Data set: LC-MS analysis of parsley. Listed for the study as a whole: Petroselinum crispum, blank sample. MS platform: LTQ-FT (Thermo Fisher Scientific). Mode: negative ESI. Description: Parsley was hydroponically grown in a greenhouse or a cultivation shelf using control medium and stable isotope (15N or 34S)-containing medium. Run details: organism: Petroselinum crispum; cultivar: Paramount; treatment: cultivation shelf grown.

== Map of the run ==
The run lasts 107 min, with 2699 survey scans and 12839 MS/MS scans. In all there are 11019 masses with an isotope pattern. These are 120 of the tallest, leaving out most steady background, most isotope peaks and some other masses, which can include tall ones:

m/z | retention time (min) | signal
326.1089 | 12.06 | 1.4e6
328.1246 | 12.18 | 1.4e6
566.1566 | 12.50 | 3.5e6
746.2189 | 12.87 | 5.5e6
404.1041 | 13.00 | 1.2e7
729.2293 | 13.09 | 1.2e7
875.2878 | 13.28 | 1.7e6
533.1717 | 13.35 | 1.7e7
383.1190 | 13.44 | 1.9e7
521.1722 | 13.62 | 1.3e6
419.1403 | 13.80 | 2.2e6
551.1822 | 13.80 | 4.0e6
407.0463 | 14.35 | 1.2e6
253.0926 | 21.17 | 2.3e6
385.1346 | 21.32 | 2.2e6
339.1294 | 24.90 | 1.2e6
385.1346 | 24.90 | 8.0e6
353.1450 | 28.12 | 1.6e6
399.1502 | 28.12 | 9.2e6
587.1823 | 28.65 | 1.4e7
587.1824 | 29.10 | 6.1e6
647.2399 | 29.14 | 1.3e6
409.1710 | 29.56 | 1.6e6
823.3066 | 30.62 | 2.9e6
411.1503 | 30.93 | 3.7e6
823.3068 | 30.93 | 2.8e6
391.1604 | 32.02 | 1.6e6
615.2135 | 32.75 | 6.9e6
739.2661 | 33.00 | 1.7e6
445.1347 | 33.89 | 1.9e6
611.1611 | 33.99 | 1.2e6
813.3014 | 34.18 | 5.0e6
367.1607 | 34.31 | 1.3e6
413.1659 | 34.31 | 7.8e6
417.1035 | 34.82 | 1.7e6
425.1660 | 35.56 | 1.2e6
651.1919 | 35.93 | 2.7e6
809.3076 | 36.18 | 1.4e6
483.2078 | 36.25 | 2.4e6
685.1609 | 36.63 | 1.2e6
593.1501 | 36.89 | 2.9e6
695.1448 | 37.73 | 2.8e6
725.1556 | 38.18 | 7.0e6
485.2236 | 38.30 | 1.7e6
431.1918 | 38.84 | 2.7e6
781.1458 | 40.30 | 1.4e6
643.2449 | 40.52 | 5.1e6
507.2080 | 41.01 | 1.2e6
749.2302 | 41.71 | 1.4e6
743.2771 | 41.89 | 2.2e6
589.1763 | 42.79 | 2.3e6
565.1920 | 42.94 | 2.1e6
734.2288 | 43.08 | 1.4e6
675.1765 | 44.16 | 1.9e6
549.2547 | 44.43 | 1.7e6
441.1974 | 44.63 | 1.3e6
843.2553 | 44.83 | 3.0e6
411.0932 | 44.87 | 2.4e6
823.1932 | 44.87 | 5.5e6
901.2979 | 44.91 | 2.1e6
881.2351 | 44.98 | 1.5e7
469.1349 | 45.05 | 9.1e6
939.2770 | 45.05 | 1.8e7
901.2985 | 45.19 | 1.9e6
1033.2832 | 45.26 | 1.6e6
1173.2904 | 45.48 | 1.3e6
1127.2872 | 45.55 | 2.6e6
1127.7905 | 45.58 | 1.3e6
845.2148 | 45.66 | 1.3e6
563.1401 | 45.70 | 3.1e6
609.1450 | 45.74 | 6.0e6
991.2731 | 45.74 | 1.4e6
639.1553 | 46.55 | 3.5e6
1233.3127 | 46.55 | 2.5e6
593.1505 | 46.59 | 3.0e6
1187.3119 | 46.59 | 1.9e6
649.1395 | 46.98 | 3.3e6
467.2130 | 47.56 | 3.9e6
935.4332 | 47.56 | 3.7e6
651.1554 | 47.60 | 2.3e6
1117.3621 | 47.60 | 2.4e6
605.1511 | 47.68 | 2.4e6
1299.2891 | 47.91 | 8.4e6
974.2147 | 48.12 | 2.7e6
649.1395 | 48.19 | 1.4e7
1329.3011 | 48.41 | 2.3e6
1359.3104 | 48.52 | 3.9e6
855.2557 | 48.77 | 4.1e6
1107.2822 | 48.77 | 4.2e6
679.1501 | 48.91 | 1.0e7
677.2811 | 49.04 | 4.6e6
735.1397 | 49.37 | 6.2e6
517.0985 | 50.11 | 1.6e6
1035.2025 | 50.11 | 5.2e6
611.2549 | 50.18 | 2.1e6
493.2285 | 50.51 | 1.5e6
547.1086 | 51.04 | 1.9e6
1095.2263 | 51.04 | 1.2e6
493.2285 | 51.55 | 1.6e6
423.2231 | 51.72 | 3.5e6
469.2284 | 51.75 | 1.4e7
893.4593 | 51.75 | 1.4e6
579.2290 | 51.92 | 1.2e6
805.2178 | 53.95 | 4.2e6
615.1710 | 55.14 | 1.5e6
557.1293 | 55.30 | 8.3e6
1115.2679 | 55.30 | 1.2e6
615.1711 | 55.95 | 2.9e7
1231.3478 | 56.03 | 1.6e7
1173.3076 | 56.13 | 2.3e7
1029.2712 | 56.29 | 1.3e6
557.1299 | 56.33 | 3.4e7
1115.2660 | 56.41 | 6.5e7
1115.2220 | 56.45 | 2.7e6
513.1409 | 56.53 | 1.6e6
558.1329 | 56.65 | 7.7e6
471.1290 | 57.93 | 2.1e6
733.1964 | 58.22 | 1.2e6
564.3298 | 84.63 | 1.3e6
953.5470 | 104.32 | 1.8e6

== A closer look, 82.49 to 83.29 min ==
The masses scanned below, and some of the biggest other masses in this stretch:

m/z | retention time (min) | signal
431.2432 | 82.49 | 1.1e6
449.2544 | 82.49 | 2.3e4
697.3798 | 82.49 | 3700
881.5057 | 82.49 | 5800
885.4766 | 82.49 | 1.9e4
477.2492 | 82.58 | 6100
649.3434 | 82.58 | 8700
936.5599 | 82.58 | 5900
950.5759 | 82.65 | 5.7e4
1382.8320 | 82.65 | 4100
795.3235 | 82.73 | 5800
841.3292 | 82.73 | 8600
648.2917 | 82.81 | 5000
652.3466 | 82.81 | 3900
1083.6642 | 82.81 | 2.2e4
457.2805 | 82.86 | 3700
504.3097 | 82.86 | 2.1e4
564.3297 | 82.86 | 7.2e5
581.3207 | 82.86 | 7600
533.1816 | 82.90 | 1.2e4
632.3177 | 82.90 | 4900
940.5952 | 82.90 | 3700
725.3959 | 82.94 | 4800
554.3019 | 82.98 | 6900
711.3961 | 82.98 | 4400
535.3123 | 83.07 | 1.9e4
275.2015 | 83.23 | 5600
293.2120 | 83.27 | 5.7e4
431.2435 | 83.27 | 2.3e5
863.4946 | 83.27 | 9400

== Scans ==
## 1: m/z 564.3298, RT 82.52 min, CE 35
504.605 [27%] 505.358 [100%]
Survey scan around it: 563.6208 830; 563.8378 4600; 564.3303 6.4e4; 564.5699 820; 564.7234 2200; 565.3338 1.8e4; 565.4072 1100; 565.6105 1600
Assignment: Composition C27H51NO9P-; not identified further. This scan alone may not settle the call.

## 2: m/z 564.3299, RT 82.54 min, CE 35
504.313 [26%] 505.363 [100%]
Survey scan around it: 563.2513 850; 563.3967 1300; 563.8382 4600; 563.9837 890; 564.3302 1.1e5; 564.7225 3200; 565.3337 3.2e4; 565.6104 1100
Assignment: Composition C27H51NO9P-; not identified further. This scan alone may not settle the call.

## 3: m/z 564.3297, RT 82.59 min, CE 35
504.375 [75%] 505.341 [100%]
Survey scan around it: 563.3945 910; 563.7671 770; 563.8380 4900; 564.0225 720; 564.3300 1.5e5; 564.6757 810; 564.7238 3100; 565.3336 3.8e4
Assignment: Composition C27H51NO9P-; not identified further. This scan alone may not settle the call.

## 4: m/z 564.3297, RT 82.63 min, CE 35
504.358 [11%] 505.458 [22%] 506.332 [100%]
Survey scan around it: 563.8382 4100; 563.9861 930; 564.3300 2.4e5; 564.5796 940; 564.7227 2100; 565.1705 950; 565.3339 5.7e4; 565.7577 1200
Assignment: Tentative composition C27H51NO9P-.

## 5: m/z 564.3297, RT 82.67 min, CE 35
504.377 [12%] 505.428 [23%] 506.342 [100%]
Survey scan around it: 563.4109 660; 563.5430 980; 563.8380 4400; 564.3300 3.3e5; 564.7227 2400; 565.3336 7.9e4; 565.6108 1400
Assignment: Composition C27H51NO9P-; not identified further. This scan alone may not settle the call.

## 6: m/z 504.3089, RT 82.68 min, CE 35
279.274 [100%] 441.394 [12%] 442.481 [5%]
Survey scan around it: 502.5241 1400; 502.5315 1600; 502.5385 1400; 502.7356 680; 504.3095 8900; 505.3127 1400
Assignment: Tentative composition C25H47NO7P-. This ion alone may not settle the call.

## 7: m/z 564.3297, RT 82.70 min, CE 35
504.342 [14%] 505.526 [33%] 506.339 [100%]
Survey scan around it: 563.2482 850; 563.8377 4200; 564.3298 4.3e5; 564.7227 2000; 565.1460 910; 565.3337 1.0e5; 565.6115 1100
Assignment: Likely formula C26H50NO7P ([M+HCOO]-, ion C27H51NO9P-). This scan alone may not settle the call. (p = 0.76)

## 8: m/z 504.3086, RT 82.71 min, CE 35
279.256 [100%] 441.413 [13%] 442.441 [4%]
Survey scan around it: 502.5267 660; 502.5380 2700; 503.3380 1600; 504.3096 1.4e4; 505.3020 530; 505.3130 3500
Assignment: Tentative composition C25H47NO7P-. This ion alone may not settle the call. (p = 0.51)

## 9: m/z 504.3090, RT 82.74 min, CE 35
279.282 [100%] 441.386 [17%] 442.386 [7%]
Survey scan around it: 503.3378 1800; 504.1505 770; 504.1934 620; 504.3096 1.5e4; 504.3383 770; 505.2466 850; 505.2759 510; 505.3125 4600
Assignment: Tentative composition C25H47NO7P-. This ion alone may not settle the call.

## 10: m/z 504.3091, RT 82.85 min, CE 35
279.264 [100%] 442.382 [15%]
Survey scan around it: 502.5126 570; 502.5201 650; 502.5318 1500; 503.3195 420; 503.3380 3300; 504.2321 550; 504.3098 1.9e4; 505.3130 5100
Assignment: Composition C25H47NO7P-; not identified further. This scan alone may not settle the call.

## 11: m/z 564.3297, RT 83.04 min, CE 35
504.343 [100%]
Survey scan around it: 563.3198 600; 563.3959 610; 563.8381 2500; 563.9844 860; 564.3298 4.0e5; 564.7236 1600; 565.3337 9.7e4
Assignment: Tentative composition C27H51NO9P-. This scan alone may not settle the call.

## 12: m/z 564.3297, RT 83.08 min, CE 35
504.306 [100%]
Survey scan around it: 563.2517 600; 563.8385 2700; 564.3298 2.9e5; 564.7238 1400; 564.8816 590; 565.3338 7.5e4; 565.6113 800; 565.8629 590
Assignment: Tentative composition C27H51NO9P-. This scan alone may not settle the call.

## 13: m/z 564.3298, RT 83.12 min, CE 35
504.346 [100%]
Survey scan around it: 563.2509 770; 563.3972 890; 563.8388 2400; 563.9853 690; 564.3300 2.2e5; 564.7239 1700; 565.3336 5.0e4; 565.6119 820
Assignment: Tentative composition C27H51NO9P-. This scan alone may not settle the call. (p = 0.89)

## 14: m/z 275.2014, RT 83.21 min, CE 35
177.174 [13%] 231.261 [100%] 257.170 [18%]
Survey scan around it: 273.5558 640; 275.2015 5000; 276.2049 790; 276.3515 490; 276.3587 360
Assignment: Composition C18H27O2-; not identified further. This scan alone may not settle the call. Much of the strong signal is not assigned to this ion.

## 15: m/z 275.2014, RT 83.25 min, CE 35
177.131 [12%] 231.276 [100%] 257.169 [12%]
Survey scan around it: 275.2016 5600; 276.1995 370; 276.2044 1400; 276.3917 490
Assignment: Composition C18H27O2-; not identified further. This scan alone may not settle the call. Much of the strong signal is not assigned to this ion.

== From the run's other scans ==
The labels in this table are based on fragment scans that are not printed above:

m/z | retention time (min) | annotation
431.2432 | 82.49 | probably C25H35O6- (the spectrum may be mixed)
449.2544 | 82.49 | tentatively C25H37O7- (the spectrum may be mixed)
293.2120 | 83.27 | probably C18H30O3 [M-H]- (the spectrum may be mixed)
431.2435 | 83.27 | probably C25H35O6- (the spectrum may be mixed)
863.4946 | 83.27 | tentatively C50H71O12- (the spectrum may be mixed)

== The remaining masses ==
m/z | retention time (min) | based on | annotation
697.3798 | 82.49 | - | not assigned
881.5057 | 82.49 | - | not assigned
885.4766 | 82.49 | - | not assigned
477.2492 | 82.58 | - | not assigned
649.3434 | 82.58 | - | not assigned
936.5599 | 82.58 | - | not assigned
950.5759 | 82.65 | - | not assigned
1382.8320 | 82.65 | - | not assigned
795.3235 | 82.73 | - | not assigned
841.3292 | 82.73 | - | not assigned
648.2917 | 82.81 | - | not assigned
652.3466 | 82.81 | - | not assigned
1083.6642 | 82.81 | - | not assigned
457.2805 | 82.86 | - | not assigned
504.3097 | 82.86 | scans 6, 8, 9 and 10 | tentatively C25H47NO7P-
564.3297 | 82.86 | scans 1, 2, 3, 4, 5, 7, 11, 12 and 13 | probably C26H50NO7P [M+HCOO]-
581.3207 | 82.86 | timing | probably [M+NO3]- of the molecule that gives 564.3297 (C26H50NO7P)
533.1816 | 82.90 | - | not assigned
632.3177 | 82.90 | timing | probably [M+HCOO+HCOONa]- of the molecule that gives 564.3297 (C26H50NO7P)
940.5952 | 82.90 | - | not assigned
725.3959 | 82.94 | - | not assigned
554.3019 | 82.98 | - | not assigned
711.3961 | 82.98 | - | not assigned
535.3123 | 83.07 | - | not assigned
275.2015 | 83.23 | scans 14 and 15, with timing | probably [M-H-H2O]- of the molecule that gives 293.2120 (C18H30O3)

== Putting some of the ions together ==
- At 82.86 min, 3 masses probably come from one molecule, C26H50NO7P: 564.3297 [M+HCOO]-, 581.3207 [M+NO3]- and 632.3177 [M+HCOO+HCOONa]-.
- At 83.27 min, 2 masses probably come from one molecule, C18H30O3: 293.2120 [M-H]- and 275.2015 [M-H-H2O]-.